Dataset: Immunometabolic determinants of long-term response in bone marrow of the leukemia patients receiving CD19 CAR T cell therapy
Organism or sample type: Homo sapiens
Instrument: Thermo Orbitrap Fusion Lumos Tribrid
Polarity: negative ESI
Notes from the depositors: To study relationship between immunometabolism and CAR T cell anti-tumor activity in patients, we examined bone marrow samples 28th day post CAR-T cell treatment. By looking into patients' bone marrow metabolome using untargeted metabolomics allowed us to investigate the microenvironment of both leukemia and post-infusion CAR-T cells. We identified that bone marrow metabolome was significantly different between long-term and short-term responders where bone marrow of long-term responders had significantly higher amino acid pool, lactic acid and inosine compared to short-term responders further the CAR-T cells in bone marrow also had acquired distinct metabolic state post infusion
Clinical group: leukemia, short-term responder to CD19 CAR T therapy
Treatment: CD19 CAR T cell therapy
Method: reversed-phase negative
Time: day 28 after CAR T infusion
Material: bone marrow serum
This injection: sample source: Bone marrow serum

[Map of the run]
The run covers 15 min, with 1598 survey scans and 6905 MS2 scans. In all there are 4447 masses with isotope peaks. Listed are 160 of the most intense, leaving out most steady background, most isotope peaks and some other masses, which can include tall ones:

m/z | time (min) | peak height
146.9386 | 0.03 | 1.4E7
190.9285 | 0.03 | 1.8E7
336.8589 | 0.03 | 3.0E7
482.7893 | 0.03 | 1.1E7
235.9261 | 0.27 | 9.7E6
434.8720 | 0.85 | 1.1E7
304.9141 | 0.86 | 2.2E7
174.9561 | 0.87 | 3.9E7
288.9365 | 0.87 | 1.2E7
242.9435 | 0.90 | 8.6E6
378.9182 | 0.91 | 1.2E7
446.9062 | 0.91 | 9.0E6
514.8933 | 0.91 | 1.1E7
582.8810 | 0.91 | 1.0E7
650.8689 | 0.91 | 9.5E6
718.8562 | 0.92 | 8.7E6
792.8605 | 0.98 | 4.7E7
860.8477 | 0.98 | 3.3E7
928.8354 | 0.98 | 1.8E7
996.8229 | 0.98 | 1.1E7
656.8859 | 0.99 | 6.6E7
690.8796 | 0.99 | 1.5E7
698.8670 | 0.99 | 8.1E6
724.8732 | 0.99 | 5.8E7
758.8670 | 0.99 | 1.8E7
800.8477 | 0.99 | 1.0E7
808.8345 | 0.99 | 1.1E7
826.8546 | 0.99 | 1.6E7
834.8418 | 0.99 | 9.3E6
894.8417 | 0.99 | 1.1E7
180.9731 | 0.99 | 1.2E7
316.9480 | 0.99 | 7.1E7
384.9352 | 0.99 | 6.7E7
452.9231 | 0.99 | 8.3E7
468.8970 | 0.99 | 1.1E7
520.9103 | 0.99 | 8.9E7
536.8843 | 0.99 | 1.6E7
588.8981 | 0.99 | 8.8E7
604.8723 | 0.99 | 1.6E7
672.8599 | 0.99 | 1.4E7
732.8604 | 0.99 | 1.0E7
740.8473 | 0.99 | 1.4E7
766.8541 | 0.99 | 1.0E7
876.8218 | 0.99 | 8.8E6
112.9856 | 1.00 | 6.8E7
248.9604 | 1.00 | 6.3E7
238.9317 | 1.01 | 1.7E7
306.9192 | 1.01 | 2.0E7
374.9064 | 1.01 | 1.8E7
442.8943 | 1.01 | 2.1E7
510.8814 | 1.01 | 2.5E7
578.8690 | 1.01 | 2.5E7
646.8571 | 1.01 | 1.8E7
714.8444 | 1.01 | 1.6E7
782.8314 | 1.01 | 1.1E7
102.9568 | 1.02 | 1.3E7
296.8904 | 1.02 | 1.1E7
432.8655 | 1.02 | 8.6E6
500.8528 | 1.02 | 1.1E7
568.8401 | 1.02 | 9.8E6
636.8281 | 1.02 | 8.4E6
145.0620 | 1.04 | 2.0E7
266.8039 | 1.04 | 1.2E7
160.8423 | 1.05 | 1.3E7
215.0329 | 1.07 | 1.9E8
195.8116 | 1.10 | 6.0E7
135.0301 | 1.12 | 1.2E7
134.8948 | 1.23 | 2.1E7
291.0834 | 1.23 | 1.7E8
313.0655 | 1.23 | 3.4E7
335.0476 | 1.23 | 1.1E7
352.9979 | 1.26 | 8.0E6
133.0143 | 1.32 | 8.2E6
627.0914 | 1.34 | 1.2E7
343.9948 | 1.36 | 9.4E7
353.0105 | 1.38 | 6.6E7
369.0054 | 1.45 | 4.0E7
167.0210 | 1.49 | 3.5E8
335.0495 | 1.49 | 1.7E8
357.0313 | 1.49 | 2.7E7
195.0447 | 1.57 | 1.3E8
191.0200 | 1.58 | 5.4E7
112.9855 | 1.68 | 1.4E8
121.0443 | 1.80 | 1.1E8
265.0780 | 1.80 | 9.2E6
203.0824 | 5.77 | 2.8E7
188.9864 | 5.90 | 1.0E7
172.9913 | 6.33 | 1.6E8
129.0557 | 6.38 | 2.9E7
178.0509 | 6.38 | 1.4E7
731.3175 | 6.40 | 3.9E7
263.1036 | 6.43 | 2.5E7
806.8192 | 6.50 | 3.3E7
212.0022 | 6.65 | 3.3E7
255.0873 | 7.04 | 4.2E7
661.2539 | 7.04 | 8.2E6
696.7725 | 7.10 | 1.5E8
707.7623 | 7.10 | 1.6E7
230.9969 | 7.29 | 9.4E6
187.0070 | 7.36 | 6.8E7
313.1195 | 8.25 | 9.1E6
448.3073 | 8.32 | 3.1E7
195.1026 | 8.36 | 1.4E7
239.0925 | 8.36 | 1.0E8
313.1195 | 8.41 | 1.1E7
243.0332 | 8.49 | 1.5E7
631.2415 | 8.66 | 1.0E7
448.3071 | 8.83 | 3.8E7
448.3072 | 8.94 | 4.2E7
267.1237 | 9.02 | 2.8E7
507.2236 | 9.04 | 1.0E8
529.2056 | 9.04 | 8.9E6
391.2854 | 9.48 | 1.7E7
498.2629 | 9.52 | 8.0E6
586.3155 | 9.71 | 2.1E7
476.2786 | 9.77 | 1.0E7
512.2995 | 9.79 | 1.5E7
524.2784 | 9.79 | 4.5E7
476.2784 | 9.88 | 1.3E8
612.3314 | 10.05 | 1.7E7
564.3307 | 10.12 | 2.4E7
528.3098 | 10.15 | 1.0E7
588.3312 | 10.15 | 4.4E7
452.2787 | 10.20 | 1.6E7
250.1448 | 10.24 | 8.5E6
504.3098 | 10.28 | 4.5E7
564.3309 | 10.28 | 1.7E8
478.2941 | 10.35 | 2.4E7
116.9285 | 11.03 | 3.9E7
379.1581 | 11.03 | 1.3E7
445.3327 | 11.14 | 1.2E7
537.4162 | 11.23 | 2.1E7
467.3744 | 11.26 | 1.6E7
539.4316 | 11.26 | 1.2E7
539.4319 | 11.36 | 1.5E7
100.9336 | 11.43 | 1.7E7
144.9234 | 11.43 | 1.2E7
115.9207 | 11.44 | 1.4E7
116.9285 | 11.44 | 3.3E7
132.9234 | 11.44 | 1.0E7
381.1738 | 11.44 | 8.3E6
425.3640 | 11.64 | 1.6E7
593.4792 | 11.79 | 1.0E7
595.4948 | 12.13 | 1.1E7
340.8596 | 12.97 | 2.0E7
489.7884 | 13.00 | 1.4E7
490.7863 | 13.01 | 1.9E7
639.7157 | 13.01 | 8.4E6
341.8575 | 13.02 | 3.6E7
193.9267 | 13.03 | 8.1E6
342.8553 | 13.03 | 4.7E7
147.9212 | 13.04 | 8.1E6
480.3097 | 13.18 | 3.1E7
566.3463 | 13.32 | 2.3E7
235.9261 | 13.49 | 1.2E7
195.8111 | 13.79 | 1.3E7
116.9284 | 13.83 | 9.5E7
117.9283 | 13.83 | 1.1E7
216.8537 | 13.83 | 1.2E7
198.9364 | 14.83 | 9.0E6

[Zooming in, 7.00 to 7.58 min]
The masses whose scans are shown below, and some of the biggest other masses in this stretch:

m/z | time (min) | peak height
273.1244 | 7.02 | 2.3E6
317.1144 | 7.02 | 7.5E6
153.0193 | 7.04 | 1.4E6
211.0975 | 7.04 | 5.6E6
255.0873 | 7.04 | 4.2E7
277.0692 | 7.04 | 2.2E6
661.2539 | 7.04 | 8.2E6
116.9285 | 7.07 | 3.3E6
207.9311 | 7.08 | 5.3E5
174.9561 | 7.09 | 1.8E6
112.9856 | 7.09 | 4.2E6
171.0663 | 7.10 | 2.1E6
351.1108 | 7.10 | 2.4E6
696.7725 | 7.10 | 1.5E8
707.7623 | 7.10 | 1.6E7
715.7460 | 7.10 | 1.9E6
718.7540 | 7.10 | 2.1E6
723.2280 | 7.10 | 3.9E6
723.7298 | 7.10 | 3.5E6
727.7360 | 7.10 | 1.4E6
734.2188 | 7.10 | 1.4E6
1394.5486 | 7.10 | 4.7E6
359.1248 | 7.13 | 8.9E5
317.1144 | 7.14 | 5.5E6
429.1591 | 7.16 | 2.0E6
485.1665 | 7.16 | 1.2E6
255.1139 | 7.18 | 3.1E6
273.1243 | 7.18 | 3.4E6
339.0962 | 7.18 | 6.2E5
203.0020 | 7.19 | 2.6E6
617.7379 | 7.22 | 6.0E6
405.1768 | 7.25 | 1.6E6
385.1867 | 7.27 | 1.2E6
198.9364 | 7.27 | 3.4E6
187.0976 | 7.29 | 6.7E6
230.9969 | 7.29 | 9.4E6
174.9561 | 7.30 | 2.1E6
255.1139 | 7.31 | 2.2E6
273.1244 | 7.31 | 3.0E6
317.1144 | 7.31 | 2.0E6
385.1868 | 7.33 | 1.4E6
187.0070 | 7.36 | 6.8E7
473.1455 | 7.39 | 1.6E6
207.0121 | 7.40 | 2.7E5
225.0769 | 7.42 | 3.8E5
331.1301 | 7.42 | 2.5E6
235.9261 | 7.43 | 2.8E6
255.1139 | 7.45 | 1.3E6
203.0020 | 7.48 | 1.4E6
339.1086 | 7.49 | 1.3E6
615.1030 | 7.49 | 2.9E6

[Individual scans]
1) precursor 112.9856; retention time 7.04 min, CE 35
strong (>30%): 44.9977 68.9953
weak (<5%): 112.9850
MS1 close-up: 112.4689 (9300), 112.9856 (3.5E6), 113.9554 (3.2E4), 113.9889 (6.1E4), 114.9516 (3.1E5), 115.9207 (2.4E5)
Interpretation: Likely Trifluoroacetic acid, O=C(O)C(F)(F)F (C2HF3O2, [M-H]-). Class: Carboxylic acids and derivatives.
Candidates for C2HF3O2 [M-H]-, with the chance of each:
Trifluoroacetic acid, O=C(O)C(F)(F)F, p=0.81
something else, p=0.19
Assigned peaks:
68.9953 CF3-
112.9850 C2F3O2- precursor

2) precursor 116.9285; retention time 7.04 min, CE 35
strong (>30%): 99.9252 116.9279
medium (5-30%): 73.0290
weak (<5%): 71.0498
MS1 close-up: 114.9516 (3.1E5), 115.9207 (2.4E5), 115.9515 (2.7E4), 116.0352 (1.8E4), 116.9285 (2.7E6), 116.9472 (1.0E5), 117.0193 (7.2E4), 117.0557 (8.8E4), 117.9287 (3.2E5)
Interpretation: Likely inorganic or metal-containing ion. This scan alone may not settle the call.

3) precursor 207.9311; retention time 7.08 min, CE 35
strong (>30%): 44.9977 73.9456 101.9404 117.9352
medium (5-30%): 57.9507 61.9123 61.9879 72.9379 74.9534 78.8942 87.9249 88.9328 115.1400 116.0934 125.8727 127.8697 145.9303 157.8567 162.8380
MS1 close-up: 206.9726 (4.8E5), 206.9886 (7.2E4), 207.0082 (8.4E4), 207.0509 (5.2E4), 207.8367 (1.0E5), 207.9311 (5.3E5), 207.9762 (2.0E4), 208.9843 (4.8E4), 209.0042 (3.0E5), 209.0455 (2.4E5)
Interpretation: Likely inorganic or metal-containing ion.

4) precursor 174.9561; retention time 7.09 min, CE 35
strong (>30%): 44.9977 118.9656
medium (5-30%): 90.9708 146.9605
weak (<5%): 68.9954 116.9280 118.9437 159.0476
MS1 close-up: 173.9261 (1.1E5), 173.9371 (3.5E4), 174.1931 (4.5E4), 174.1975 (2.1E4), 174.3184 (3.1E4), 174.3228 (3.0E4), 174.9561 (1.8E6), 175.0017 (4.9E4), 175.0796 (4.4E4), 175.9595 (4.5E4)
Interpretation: Likely inorganic or metal-containing ion.

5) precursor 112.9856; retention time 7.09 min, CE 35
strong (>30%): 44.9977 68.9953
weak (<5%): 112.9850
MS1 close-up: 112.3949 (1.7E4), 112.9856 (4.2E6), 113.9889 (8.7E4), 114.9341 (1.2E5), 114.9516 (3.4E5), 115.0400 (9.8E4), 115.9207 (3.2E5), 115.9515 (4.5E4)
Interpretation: Likely Trifluoroacetic acid, O=C(O)C(F)(F)F (C2HF3O2, [M-H]-). Class: Carboxylic acids and derivatives.
Candidates for C2HF3O2 [M-H]-, with the chance of each:
Trifluoroacetic acid, O=C(O)C(F)(F)F, p=0.81
something else, p=0.19
Assigned peaks:
68.9953 CF3-
112.9850 C2F3O2- precursor

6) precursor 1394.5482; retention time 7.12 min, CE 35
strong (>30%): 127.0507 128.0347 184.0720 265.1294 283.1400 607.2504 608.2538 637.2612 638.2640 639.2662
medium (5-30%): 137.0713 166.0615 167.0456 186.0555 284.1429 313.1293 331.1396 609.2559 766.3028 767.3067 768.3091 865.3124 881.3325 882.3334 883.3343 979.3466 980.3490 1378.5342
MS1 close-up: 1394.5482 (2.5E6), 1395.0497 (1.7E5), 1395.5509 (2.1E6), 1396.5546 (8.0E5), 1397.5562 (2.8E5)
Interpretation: Unknown.

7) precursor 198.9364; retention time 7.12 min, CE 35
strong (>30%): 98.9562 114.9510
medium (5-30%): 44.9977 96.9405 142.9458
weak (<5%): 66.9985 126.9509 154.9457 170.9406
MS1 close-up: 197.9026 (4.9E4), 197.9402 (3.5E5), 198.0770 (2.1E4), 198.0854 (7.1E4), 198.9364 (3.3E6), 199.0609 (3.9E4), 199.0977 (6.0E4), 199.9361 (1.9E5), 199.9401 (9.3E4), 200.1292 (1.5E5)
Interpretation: Likely inorganic or metal-containing ion.

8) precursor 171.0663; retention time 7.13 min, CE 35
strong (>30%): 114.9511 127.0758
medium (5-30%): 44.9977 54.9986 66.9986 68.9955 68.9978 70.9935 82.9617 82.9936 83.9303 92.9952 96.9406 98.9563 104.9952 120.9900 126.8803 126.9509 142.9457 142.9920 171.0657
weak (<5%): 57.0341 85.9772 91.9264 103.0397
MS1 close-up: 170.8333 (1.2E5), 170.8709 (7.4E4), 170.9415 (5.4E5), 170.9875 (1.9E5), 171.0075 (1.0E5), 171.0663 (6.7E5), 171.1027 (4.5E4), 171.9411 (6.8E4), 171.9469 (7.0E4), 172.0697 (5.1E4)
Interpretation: Likely formula C8H12O4 ([M-H]-, ion C8H11O4-). Much of the strong signal is not assigned to this ion. The spectrum may be mixed.

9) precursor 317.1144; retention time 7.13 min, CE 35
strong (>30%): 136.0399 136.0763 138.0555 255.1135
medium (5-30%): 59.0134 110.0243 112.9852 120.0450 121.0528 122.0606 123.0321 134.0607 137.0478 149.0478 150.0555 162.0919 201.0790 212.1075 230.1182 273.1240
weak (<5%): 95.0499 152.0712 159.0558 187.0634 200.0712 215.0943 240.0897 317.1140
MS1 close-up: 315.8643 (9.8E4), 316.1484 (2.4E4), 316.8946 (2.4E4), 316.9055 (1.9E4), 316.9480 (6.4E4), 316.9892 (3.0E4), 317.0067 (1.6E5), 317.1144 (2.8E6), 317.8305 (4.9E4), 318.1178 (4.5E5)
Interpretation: Likely formula C16H18N2O5 ([M-H]-, ion C16H17N2O5-).
Candidates for C16H18N2O5 [M-H]-, with the chance of each:
C=CC1=C(C)C(=O)NC1(O)C=C1NC(=O)C(CCC(=O)O)=C1C, p=0.16
C=CC1=C(C)C(O)(C=C2NC(=O)C(CCC(=O)O)=C2C)NC1=O, p=0.11
C=CC1=C(C)C(=CC2(O)NC(=O)C(CCC(=O)O)=C2C)NC1=O, p=0.05
something else, p=0.68
Assigned peaks:
59.0134 C2H3O2-
95.0499 C6H7O-
110.0243 C5H4NO2-
120.0450 C7H6NO-
122.0606 C7H8NO-
123.0321 C6H5NO2-•
134.0607 C8H8NO-
136.0399 C7H6NO2-
136.0763 C8H10NO-
138.0555 C7H8NO2-
149.0478 C8H7NO2-•
150.0555 C8H8NO2-
162.0919 C10H12NO-
201.0790 C12H11NO2-•
212.1075 C14H14NO-
230.1182 C14H16NO2-
255.1135 C15H15N2O2-
317.1140 C16H17N2O5- precursor

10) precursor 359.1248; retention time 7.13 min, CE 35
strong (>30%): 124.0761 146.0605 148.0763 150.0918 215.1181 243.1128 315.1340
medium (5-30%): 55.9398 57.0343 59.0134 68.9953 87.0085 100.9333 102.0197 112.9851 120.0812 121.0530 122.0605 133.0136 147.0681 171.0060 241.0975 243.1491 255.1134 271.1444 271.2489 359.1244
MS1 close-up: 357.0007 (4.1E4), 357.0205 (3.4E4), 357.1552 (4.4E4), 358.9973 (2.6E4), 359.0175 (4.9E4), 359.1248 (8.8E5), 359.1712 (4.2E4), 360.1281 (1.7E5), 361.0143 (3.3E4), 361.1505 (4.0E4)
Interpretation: Likely formula C18H20N2O6 ([M-H]-, ion C18H19N2O6-). Class: Tetrapyrroles and derivatives.
Candidates for C18H20N2O6 [M-H]-, with the chance of each:
CC1=C(CCC(=O)O)C(=Cc2[nH]c(C=O)c(C)c2CCC(=O)O)NC1=O (in silico), p=0.12
something else, p=0.88
Assigned peaks:
57.0343 C3H5O-
59.0134 C2H3O2-
87.0085 C3H3O3-
102.0197 C3H4NO3-
120.0812 C8H10N-
121.0530 C7H7NO-•
122.0605 C7H8NO-
124.0761 C7H10NO-
133.0136 C4H5O5-
146.0605 C9H8NO-
148.0763 C9H10NO-
150.0918 C9H12NO-
215.1181 C13H15N2O-
241.0975 C14H13N2O2-
243.1128 C14H15N2O2-
243.1491 C15H19N2O-
255.1134 C15H15N2O2-
271.1444 C16H19N2O2-
315.1340 C17H19N2O4-
359.1244 C18H19N2O6- precursor

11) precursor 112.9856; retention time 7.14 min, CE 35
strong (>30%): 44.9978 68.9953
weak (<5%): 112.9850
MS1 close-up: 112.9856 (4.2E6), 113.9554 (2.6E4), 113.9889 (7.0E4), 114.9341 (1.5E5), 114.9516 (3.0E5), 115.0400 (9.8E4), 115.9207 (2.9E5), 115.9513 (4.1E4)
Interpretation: Likely Trifluoroacetic acid, O=C(O)C(F)(F)F (C2HF3O2, [M-H]-). Class: Carboxylic acids and derivatives.
Candidates for C2HF3O2 [M-H]-, with the chance of each:
Trifluoroacetic acid, O=C(O)C(F)(F)F, p=0.81
something else, p=0.19
Assigned peaks:
68.9953 CF3-
112.9850 C2F3O2- precursor

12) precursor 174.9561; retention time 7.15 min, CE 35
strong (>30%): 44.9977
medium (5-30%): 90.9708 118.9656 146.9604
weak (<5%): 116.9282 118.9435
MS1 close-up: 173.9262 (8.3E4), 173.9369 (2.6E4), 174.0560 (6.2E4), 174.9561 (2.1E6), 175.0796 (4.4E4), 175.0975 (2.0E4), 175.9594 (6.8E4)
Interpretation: Likely inorganic or metal-containing ion.

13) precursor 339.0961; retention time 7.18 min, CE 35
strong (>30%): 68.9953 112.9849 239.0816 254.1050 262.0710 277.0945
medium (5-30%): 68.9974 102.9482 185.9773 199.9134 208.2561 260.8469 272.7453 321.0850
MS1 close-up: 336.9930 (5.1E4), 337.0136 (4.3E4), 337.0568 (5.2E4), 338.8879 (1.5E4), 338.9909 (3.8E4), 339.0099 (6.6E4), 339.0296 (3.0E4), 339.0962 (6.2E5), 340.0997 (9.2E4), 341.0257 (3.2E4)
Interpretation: [M+Na-2H]- of C16H18N2O5; a weak lead is C=CC1=C(C)C(O)(C=C2NC(=O)C(CCC(=O)O)=C2C)NC1=O or something close to it. This ion alone may not settle the call.
Assigned peaks:
68.9953 CH2NaO2-
68.9974 C3HO2-
112.9849 C2H2NaO4-
239.0816 C14H11N2O2-
254.1050 C15H14N2O2-•
262.0710 C13H12NO5-
277.0945 C15H14N2NaO2-

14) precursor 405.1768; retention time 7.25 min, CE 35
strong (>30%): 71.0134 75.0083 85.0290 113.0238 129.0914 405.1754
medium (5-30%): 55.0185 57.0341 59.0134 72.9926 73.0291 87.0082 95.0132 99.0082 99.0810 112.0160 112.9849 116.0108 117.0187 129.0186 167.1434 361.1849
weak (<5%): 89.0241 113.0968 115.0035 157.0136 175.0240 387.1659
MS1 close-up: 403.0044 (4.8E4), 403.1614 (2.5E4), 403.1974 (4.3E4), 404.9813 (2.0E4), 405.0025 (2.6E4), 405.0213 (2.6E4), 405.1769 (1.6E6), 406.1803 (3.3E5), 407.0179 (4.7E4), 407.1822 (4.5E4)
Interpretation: Likely formula C18H30O10 ([M-H]-, ion C18H29O10-).
Assigned peaks:
55.0185 C3H3O-
57.0341 C3H5O-
59.0134 C2H3O2-
71.0134 C3H3O2-
72.9926 C2HO3-
73.0291 C3H5O2-
75.0083 C2H3O3-
85.0290 C4H5O2-
87.0082 C3H3O3-
89.0241 C3H5O3-
95.0132 C5H3O2-
99.0082 C4H3O3-
99.0810 C6H11O-
112.0160 C5H4O3-•
113.0238 C5H5O3-
117.0187 C4H5O4-
129.0186 C5H5O4-
129.0914 C7H13O2-
167.1434 C11H19O-
361.1849 C17H29O8-
405.1754 C18H29O10- precursor

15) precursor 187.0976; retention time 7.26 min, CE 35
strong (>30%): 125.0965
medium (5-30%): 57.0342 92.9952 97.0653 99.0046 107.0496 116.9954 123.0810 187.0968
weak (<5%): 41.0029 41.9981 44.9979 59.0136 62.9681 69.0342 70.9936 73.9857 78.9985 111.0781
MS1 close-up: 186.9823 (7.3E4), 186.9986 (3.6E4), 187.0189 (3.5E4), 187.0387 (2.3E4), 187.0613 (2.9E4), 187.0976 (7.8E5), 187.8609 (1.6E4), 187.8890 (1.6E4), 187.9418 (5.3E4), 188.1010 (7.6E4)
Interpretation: Likely formula C9H16O4 ([M-H]-, ion C9H15O4-). Class: Fatty Acyls.
Assigned peaks:
57.0342 C3H5O-
97.0653 C6H9O-
107.0496 C7H7O-
123.0810 C8H11O-
125.0965 C8H13O-
187.0968 C9H15O4- precursor

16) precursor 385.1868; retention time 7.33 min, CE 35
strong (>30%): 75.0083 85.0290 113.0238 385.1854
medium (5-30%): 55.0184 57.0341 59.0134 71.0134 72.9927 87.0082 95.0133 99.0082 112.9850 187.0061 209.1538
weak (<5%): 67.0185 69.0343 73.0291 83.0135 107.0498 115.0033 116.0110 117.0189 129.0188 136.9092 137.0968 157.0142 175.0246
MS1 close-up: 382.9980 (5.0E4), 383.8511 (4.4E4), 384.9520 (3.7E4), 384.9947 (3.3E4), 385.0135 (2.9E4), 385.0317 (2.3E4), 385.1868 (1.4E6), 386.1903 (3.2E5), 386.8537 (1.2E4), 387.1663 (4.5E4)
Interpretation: Likely formula C19H30O8 ([M-H]-, ion C19H29O8-).
Assigned peaks:
55.0184 C3H3O-
57.0341 C3H5O-
59.0134 C2H3O2-
71.0134 C3H3O2-
72.9927 C2HO3-
75.0083 C2H3O3-
85.0290 C4H5O2-
87.0082 C3H3O3-
95.0133 C5H3O2-
99.0082 C4H3O3-
113.0238 C5H5O3-
117.0189 C4H5O4-
209.1538 C13H21O2-
385.1854 C19H29O8- precursor

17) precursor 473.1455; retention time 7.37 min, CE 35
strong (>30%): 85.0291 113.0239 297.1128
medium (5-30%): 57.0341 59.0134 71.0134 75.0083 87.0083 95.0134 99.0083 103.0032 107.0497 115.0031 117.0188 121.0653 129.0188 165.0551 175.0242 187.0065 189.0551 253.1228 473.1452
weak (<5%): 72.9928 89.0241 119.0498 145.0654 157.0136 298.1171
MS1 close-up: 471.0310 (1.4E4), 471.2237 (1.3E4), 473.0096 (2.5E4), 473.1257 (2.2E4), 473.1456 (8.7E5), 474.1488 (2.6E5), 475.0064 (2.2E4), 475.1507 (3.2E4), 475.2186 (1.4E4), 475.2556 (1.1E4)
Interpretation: The ion is C24H25O10-.
Assigned peaks:
57.0341 C3H5O-
59.0134 C2H3O2-
71.0134 C3H3O2-
75.0083 C2H3O3-
85.0291 C4H5O2-
87.0083 C3H3O3-
95.0134 C5H3O2-
99.0083 C4H3O3-
103.0032 C3H3O4-
107.0497 C7H7O-
113.0239 C5H5O3-
115.0031 C4H3O4-
117.0188 C4H5O4-
121.0653 C8H9O-
129.0188 C5H5O4-
165.0551 C9H9O3-
175.0242 C6H7O6-
189.0551 C11H9O3-
253.1228 C17H17O2-
473.1452 C24H25O10- precursor

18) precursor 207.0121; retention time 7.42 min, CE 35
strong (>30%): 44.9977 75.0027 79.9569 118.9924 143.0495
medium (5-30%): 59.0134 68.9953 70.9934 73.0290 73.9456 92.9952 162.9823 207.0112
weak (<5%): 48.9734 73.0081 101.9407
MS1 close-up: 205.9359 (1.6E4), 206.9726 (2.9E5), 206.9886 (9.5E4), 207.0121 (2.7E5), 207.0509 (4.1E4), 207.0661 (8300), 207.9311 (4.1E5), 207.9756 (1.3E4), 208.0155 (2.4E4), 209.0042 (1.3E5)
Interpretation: Likely formula C10H8O3S ([M-H]-, ion C10H7O3S-).
Candidates for C10H8O3S [M-H]-, with the chance of each:
2-Naphthalenesulfonic acid, O=S(=O)(O)c1ccc2ccccc2c1, p=0.17
1-naphthalenesulfonate, O=S(=O)(O)c1cccc2ccccc12, p=0.13
something else, p=0.70
Assigned peaks:
44.9977 CHO2-
59.0134 C2H3O2-
143.0495 C10H7O-
207.0112 C10H7O3S- precursor

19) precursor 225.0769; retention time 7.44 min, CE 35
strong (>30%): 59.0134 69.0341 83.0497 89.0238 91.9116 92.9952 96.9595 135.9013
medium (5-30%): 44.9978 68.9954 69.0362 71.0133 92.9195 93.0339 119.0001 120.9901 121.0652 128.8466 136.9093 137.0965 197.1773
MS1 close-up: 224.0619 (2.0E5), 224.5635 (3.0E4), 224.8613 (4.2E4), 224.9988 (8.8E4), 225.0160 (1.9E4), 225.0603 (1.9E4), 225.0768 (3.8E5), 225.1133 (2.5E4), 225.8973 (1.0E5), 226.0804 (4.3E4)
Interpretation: The ion is C11H13O5-. Much of the strong signal is not assigned to this ion.

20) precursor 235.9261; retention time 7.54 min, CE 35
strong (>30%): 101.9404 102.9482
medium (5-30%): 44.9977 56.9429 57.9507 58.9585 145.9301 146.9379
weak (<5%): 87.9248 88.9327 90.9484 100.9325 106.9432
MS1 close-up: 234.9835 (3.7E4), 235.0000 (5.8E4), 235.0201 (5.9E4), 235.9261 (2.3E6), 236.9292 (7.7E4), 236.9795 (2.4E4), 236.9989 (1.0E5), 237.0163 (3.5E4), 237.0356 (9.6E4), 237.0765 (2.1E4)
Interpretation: Likely inorganic or metal-containing ion.

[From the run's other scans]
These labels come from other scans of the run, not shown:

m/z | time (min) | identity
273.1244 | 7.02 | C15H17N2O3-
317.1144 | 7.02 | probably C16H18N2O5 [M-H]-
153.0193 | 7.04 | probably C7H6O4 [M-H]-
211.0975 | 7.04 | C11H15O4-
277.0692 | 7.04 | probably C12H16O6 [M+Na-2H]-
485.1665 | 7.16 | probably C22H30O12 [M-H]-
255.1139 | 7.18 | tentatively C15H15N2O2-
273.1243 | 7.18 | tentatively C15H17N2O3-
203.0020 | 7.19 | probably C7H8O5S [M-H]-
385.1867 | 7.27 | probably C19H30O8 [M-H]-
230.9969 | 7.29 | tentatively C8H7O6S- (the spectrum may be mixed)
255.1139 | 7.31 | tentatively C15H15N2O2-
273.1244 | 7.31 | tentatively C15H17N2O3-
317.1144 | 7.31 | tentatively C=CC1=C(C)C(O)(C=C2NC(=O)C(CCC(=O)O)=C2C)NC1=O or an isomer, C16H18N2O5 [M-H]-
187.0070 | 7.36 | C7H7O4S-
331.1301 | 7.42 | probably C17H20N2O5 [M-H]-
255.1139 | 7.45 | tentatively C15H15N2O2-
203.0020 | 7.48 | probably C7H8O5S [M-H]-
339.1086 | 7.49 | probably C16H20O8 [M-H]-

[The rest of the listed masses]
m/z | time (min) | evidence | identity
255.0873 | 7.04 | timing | probably [M-H]- of the molecule that gives 277.0692 (C12H16O6)
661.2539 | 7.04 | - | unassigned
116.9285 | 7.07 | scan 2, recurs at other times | probably an inorganic or metal-containing ion (perhaps background, or a peak's tail)
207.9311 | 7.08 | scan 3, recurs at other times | probably an inorganic or metal-containing ion (perhaps background, or a peak's tail)
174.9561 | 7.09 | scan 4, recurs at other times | probably an inorganic or metal-containing ion (perhaps background, or a peak's tail)
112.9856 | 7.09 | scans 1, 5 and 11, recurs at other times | likely Trifluoroacetic acid, C2HF3O2 [M-H]-, usually a lab contaminant (perhaps background, or a peak's tail)
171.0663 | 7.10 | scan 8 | probably C8H12O4 [M-H]- (the spectrum may be mixed)
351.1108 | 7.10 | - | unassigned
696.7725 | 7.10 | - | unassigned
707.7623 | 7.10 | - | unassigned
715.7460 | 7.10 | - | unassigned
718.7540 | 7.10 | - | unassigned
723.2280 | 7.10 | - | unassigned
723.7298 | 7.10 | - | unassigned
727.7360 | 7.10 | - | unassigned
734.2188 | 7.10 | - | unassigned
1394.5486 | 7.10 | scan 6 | unassigned
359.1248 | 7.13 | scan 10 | probably C18H20N2O6 [M-H]-
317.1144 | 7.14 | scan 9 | probably C16H18N2O5 [M-H]-
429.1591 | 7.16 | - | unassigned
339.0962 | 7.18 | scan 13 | tentatively C=CC1=C(C)C(O)(C=C2NC(=O)C(CCC(=O)O)=C2C)NC1=O or an isomer, C16H18N2O5 [M+Na-2H]-
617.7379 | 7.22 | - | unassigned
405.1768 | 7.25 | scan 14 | probably C18H30O10 [M-H]-
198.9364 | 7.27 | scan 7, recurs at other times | probably an inorganic or metal-containing ion (perhaps background, or a peak's tail)
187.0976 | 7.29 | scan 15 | probably C9H16O4 [M-H]-
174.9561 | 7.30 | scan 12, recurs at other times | probably an inorganic or metal-containing ion (perhaps background, or a peak's tail)
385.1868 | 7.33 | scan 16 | probably C19H30O8 [M-H]-
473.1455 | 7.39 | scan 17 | C24H25O10-
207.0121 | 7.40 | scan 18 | probably C10H8O3S [M-H]-
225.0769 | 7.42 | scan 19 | probably C11H13O5- (the spectrum may be mixed)
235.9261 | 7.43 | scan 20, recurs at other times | probably an inorganic or metal-containing ion (perhaps background, or a peak's tail)
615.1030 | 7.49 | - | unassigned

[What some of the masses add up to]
- At 7.04 min, 2 masses probably come from one molecule, C12H16O6: 277.0692 [M+Na-2H]- and 255.0873 [M-H]-.